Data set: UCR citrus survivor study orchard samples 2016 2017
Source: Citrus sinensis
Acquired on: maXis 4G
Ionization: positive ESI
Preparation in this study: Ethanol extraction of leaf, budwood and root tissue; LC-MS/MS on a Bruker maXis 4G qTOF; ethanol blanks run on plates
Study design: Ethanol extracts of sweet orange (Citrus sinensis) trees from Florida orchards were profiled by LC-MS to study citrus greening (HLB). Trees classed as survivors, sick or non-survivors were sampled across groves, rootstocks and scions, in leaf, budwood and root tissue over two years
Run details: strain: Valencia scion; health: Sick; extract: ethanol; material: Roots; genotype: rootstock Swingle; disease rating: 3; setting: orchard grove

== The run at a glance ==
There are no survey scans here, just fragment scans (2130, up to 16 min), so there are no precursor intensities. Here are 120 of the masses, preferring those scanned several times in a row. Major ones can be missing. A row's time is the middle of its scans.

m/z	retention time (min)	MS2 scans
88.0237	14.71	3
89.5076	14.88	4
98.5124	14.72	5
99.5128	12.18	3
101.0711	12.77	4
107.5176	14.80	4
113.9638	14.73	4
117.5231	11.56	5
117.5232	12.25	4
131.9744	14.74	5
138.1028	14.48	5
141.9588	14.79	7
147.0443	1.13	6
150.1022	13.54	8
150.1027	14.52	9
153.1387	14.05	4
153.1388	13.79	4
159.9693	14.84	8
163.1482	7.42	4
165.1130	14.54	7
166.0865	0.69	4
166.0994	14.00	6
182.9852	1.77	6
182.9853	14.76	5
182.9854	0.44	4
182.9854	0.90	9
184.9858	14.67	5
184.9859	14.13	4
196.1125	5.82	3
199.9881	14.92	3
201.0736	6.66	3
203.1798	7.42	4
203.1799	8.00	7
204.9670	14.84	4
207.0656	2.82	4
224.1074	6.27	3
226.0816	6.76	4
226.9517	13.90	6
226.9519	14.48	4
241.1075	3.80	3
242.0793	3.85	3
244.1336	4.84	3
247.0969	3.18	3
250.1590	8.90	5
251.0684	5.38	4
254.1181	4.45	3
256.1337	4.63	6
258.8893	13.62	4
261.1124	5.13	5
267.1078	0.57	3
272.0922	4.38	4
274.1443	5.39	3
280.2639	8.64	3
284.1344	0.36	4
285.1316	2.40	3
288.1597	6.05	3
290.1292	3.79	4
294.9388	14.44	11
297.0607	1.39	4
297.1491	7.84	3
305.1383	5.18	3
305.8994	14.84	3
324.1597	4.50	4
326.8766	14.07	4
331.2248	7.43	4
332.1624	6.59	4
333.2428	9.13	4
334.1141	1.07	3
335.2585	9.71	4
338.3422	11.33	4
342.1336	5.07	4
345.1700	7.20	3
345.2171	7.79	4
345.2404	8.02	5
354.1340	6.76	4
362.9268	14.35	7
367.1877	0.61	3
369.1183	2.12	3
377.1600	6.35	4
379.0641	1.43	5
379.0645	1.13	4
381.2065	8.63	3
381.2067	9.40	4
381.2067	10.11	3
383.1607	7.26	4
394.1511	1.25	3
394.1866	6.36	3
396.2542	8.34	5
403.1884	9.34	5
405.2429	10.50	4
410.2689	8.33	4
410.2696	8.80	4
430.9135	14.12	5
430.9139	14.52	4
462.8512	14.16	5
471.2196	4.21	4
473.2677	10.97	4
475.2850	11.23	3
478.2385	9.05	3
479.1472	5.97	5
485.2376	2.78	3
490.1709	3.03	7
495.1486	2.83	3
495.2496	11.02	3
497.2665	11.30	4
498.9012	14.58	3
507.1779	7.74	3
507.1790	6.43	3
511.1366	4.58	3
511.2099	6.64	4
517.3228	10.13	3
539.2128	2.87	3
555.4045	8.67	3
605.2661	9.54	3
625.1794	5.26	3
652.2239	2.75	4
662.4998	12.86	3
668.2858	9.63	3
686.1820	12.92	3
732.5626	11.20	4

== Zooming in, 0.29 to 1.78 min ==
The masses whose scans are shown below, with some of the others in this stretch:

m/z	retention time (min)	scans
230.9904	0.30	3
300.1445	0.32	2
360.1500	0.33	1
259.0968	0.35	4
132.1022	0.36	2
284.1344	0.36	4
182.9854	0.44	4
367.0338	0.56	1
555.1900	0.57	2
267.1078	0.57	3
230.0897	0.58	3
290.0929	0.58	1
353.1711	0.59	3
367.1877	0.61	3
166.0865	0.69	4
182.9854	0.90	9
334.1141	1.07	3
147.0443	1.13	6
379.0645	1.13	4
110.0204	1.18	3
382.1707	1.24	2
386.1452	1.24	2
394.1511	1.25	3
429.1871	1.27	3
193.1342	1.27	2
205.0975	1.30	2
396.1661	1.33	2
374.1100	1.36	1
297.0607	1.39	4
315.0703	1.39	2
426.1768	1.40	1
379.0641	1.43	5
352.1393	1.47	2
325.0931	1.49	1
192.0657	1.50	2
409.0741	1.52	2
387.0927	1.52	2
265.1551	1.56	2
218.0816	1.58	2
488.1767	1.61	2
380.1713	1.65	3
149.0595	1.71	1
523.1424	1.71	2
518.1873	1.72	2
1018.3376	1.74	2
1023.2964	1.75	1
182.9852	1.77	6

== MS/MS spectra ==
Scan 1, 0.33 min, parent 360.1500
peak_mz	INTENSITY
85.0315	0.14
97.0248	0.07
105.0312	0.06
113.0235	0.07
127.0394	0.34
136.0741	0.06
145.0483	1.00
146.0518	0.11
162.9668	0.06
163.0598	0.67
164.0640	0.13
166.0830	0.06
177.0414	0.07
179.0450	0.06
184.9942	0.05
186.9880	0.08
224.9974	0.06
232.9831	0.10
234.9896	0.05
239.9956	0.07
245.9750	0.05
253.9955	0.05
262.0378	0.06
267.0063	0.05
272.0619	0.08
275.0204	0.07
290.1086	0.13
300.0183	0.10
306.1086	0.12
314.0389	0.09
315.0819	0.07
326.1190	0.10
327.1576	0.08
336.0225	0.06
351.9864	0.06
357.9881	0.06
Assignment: Composition C12H26NO11+; not identified further.

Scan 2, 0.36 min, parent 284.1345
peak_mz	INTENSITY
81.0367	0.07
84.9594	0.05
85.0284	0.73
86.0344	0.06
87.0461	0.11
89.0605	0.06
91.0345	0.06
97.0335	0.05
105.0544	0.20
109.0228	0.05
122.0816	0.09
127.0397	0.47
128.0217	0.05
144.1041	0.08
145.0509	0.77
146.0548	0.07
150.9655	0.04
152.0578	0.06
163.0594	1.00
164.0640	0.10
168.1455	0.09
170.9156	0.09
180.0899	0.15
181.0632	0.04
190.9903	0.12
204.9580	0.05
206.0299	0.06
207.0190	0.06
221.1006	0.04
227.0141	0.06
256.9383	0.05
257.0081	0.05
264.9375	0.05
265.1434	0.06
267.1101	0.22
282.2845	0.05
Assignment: Likely formula C10H18O8 ([M+NH4]+, ion C10H22NO8+). (p = 0.95).
Assigned peaks: m/z 267.1101 C10H19O8+ loss of NH3; m/z 221.1006 C9H17O6+ loss of CH5NO2; m/z 163.0594 C6H11O5+; m/z 145.0509 C6H9O4+; m/z 127.0397 C6H7O3+; m/z 105.0544 C4H9O3+; m/z 89.0605 C4H9O2+; m/z 85.0284 C4H5O2+

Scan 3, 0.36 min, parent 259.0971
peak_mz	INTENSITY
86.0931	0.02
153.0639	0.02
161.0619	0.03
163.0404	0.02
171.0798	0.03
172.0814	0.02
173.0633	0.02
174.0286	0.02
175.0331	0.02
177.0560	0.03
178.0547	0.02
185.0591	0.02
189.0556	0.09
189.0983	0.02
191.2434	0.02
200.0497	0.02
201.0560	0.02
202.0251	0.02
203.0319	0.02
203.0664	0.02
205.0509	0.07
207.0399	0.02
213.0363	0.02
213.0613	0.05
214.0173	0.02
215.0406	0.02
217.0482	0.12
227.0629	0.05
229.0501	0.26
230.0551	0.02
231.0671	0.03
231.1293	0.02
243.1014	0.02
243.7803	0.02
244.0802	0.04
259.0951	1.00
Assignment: Composition C15H15O4+; not identified further. (p = 0.98).
Assigned peaks: m/z 259.0951 C15H15O4+ (precursor); m/z 231.0671 C13H11O4+ loss of C2H4; m/z 229.0501 C13H9O4+ loss of C2H6; m/z 217.0482 C12H9O4+ loss of C3H6; m/z 205.0509 C11H9O4+ loss of C4H6; m/z 201.0560 C12H9O3+ loss of C3H6O; m/z 189.0556 C11H9O3+ loss of C4H6O; m/z 185.0591 C12H9O2+ loss of C3H6O2; m/z 177.0560 C10H9O3+ loss of C5H6O; m/z 171.0798 C12H11O+ loss of C3H4O3; m/z 163.0404 C9H7O3+ loss of C6H8O

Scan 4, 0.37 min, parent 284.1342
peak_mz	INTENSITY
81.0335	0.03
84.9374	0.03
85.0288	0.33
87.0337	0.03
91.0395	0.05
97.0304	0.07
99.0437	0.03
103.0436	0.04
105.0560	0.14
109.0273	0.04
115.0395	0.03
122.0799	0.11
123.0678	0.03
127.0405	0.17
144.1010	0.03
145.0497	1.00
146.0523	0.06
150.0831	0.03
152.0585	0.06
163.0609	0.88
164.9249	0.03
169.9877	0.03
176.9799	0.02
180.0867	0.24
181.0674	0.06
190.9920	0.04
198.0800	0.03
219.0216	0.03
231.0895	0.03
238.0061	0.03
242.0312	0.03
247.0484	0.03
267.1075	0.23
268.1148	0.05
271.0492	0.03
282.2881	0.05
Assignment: Composition C10H22NO8+; not identified further. (p = 0.99).
Assigned peaks: m/z 267.1075 C10H19O8+ loss of NH3; m/z 180.0867 C6H14NO5+; m/z 163.0609 C6H11O5+; m/z 145.0497 C6H9O4+; m/z 127.0405 C6H7O3+; m/z 109.0273 C6H5O2+; m/z 105.0560 C4H9O3+; m/z 91.0395 C3H7O3+; m/z 85.0288 C4H5O2+

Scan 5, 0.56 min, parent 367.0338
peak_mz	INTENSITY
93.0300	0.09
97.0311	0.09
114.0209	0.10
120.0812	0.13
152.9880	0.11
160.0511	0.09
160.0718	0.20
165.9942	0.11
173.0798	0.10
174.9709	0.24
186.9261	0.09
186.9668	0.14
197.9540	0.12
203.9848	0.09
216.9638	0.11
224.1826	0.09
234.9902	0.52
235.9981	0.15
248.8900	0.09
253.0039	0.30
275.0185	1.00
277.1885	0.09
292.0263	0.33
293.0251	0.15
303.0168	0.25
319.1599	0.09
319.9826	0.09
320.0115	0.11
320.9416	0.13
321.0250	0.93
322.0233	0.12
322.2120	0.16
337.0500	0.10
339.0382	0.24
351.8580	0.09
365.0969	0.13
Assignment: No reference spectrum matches. No confident formula. Losses from the precursor: CO to 339.0382, CH2O2 + H2O to 303.0168, C5H8O4 to 234.9902. By mass alone: 120.0812 C8H10N+.

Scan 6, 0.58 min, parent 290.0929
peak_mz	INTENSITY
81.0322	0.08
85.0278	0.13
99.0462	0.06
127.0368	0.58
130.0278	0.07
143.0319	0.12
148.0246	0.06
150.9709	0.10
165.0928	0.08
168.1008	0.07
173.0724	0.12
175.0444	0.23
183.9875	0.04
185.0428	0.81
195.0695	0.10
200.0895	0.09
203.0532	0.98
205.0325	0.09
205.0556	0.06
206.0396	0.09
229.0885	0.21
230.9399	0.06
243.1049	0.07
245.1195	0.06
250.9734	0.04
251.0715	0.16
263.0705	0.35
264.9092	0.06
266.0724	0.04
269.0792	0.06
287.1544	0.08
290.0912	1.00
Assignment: Likely formula C10H18O8 ([M+Na]+, ion C10H18NaO8+). The selected precursor is its M+1 isotope peak. (p = 0.73)

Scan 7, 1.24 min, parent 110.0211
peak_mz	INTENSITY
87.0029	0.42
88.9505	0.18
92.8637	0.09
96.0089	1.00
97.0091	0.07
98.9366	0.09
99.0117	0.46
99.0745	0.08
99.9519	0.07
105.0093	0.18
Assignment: Likely inorganic or metal-containing ion. This scan alone may not settle the call. (p = 0.90)

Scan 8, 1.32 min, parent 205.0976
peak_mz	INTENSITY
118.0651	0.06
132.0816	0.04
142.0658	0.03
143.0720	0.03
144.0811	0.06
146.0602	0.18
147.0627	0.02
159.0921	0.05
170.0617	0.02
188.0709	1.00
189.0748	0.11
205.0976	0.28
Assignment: Putatively Tryptophan (C11H12N2O2, [M+H]+): NC(Cc1c[nH]c2ccccc12)C(=O)O The spectrum does not separate it from O=C(O)CNCc1c[nH]c2ccccc12.
Assigned peaks: m/z 205.0976 C11H13N2O2+ (precursor); m/z 188.0709 C11H10NO2+ loss of NH3; m/z 170.0617 C11H8NO+ loss of H2O + NH3; m/z 159.0921 C10H11N2+ loss of CH2O2; m/z 146.0602 C9H8NO+ loss of C2H5NO; m/z 144.0811 C10H10N+ loss of CH3NO2; m/z 132.0816 C9H10N+ loss of C2H3NO2; m/z 118.0651 C8H8N+ loss of C3H5NO2

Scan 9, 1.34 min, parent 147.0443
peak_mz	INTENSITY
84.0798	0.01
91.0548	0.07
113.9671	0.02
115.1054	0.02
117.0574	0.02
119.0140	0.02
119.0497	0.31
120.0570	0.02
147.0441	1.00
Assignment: Composition C9H7O2+; not identified further. (p = 1.00).
Assigned peaks: m/z 147.0441 C9H7O2+ (precursor); m/z 119.0497 C8H7O+ loss of CO; m/z 91.0548 C7H7+ loss of C2O2

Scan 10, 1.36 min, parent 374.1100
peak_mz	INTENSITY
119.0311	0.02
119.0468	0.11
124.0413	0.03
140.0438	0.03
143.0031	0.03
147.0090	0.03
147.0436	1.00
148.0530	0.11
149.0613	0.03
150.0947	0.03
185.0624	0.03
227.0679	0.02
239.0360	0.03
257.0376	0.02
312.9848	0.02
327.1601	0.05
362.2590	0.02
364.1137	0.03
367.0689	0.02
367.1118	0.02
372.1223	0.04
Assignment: Tentative composition C15H20NO10+. This ion alone may not settle the call. (p = 0.72).
Assigned peaks: m/z 147.0436 C9H7O2+

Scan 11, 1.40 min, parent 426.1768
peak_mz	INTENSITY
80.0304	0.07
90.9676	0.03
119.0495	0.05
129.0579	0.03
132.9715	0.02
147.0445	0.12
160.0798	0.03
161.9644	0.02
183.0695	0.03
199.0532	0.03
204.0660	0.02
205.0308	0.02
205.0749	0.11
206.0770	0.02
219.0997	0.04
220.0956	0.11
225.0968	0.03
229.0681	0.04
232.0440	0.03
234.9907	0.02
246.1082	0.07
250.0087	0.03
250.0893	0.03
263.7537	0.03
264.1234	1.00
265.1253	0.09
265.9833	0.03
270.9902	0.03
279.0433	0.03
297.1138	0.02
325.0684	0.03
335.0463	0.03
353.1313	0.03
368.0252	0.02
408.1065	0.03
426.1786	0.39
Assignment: Likely formula C20H27NO9 ([M+H]+, ion C20H28NO9+). (p = 0.82).
Assigned peaks: m/z 426.1786 C20H28NO9+ (precursor); m/z 264.1234 C14H18NO4+; m/z 220.0956 C12H14NO3+; m/z 147.0445 C9H7O2+; m/z 119.0495 C8H7O+

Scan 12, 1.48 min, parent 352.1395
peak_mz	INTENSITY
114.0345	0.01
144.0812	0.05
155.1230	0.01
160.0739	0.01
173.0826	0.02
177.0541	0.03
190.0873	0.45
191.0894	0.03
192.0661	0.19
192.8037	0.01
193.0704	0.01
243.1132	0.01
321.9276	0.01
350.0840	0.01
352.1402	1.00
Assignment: Likely formula C17H21NO7 ([M+H]+, ion C17H22NO7+). (p = 0.93).
Assigned peaks: m/z 352.1402 C17H22NO7+ (precursor); m/z 192.0661 C10H10NO3+; m/z 190.0873 C11H12NO2+; m/z 177.0541 C10H9O3+; m/z 173.0826 C8H13O4+; m/z 144.0812 C10H10N+
Possible structures for C17H21NO7 [M+H]+ (probability): Cn1c(=O)cc(COC2OC(CO)C(O)C(O)C2O)c2ccccc21 (in silico): 0.09; Cn1c(COC2OC(CO)C(O)C(O)C2O)cc(=O)c2ccccc21 (in silico): 0.08; other: 0.83

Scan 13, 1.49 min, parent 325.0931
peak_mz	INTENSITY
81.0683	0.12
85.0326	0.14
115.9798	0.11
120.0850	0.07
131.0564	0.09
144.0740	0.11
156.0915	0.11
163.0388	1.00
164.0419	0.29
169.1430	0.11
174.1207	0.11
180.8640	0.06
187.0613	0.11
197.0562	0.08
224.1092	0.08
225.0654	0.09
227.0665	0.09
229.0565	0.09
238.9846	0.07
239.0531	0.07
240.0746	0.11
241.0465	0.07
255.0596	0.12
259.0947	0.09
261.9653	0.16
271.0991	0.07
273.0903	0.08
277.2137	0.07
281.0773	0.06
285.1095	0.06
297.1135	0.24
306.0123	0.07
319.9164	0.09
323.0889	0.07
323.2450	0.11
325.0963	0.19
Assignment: Tentative composition C15H17O8+. This scan alone may not settle the call. Much of the strong signal is not assigned to this ion.

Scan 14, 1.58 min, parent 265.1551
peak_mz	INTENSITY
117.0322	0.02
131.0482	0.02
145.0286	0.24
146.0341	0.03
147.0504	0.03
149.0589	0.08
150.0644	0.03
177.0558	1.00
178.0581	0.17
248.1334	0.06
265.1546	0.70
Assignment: C14H20N2O3, seen as [M+H]+. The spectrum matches Feruloylputrescine, COc1cc(C=CC(=O)NCCCCN)ccc1O (MSI level 2). Class: Phenylpropanoids and polyketides / Cinnamic acids and derivatives.
Assigned peaks: m/z 265.1546 C14H21N2O3+ (precursor); m/z 177.0558 C10H9O3+ feruloyl acylium; m/z 149.0589 C9H9O2+ (piece *C=Cc1ccc(O)c(OC)c1); m/z 145.0286 C9H5O2+

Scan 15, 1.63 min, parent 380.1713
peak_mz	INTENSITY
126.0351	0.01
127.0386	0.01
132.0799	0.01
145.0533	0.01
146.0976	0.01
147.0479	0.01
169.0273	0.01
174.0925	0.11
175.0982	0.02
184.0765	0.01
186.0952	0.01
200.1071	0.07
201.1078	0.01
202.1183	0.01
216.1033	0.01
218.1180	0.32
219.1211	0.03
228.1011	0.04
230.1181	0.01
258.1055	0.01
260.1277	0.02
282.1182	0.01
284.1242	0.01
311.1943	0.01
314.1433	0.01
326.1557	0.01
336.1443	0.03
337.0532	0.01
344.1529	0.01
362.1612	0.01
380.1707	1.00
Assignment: Likely formula C19H25NO7 ([M+H]+, ion C19H26NO7+). (p = 0.94).
Assigned peaks: m/z 380.1707 C19H26NO7+ (precursor); m/z 336.1443 C17H22NO6+ loss of C2H4O; m/z 260.1277 C15H18NO3+; m/z 228.1011 C14H14NO2+; m/z 218.1180 C13H16NO2+; m/z 200.1071 C13H14NO+; m/z 174.0925 C11H12NO+

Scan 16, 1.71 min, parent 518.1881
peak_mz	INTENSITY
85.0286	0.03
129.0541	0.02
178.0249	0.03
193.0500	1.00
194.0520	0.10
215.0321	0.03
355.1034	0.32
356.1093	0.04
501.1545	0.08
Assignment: Likely formula C22H28O13 ([M+NH4]+, ion C22H32NO13+). (p = 1.00). Likely class: Coumarins and derivatives.
Assigned peaks: m/z 355.1034 C16H19O9+; m/z 193.0500 C10H9O4+
Possible structures for C22H28O13 [M+NH4]+ (probability): COc1cc2ccc(=O)oc2cc1OC1OC(COC2OC(C)C(O)C(O)C2O)C(O)C(O)C1O: 0.19; COc1cc2oc(=O)ccc2cc1OC1OC(COC2OC(C)C(O)C(O)C2O)C(O)C(O)C1O (in silico): 0.03; other: 0.78

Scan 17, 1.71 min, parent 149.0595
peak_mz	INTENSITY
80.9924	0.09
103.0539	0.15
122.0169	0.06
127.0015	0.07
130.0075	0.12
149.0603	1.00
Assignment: Likely formula C9H8O2 ([M+H]+, ion C9H9O2+).

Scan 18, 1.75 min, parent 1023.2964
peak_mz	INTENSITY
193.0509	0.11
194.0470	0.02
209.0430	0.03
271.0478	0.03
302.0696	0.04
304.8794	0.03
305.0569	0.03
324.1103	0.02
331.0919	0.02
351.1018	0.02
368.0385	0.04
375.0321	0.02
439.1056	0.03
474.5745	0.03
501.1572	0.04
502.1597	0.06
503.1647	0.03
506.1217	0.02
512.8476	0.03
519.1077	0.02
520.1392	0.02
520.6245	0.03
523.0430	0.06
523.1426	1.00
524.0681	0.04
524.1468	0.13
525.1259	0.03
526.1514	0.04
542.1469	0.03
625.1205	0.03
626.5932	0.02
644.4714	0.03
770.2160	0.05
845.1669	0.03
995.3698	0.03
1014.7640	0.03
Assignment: Appears at about the same time as scan 16, and the two masses fit one molecule, C22H28O13, as [M+NH4]+ there and [2M+Na]+ here. That would make the ion C44H56NaO26+.

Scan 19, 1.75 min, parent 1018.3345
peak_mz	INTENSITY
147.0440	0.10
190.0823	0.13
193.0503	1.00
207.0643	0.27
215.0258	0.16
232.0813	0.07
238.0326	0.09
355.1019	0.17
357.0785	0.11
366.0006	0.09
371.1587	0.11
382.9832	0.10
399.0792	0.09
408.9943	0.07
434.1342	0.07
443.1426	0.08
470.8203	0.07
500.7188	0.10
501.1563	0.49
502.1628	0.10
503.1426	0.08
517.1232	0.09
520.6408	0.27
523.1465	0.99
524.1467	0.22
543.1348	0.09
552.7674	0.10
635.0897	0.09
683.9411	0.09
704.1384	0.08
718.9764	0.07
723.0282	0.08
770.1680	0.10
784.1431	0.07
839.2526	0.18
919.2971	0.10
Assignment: Comes out with scan 16, and together they fit one molecule, C22H28O13, as [M+NH4]+ there and [2M+NH4]+ here. [2M+NH4]+ of C22H28O13; a weak lead is COc1cc2ccc(=O)oc2cc1OC1OC(COC2OC(C)C(O)C(O)C2O)C(O)C(O)C1O or something close to it. This ion alone may not settle the call. (p = 0.51).
Assigned peaks: m/z 839.2526 C34H47O24+; m/z 784.1431 C28H34NO25+; m/z 770.1680 C28H36NO24+; m/z 704.1384 C20H34NO26+; m/z 501.1563 C29H25O8+; m/z 357.0785 C22H13O5+; m/z 355.1019 C16H19O9+; m/z 232.0813 C9H14NO6+; m/z 207.0643 C11H11O4+; m/z 193.0503 C10H9O4+; m/z 147.0440 C9H7O2+

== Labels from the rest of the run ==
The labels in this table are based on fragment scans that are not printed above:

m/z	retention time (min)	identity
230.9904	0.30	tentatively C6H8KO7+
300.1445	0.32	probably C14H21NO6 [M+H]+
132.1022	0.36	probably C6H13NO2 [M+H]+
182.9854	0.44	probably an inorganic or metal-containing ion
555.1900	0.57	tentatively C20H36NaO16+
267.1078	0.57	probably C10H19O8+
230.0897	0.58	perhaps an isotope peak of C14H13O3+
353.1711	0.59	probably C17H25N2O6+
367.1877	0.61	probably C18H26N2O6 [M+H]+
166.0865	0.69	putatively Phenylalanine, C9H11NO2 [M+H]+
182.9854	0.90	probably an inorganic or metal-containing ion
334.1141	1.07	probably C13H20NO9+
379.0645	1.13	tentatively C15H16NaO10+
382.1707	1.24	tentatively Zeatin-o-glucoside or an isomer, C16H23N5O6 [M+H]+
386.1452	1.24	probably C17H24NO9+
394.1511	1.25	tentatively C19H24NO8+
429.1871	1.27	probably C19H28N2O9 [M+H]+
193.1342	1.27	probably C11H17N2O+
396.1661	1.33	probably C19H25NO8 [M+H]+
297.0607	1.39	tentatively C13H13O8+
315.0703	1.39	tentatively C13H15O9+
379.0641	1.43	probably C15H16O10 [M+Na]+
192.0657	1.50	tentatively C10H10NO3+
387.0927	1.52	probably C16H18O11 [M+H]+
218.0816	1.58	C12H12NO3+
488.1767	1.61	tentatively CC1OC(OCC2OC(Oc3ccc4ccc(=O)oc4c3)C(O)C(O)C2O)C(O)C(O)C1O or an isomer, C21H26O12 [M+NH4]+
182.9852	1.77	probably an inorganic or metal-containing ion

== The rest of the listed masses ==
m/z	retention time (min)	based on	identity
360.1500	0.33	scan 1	probably C12H26NO11+
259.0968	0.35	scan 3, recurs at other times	C15H15O4+ (perhaps background, or a peak's tail)
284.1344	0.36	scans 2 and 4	probably C10H18O8 [M+NH4]+
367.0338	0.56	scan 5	unknown
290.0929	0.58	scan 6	perhaps an isotope peak of C10H18NaO8+
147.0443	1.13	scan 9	C9H7O2+
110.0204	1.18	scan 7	probably an inorganic or metal-containing ion
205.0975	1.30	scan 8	putatively Tryptophan or an isomer, C11H12N2O2 [M+H]+
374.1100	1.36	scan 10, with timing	probably [M+NH4]+ of the molecule that gives 379.0641 (C15H16O10)
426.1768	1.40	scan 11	probably C20H27NO9 [M+H]+
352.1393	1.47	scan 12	probably C17H21NO7 [M+H]+
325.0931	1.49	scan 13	tentatively C15H17O8+ (the spectrum may be mixed)
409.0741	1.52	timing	probably [M+Na]+ of the molecule that gives 387.0927 (C16H18O11)
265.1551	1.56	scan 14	putatively Feruloylputrescine, C14H20N2O3 [M+H]+
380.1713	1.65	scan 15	probably C19H25NO7 [M+H]+
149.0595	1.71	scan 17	probably C9H8O2 [M+H]+
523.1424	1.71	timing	probably [M+Na]+ of the molecule that gives 1018.3376 (C22H28O13)
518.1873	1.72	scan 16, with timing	probably [M+NH4]+ of the molecule that gives 1018.3376 (C22H28O13)
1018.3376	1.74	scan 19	tentatively COc1cc2ccc(=O)oc2cc1OC1OC(COC2OC(C)C(O)C(O)C2O)C(O)C(O)C1O or an isomer, C22H28O13 [2M+NH4]+
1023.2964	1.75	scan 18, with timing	probably [2M+Na]+ of the molecule that gives 1018.3376 (C22H28O13)

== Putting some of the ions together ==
- At 1.43 min, 2 masses probably come from one molecule, C15H16O10: 379.0641 [M+Na]+ and 374.1100 [M+NH4]+.
- At 1.52 min, 2 masses probably come from one molecule, C16H18O11: 387.0927 [M+H]+ and 409.0741 [M+Na]+.
- At 1.74 min, 4 masses probably come from one molecule, tentatively COc1cc2ccc(=O)oc2cc1OC1OC(COC2OC(C)C(O)C(O)C2O)C(O)C(O)C1O or an isomer (C22H28O13): 1018.3376 [2M+NH4]+, 523.1424 [M+Na]+, 518.1873 [M+NH4]+ and 1023.2964 [2M+Na]+.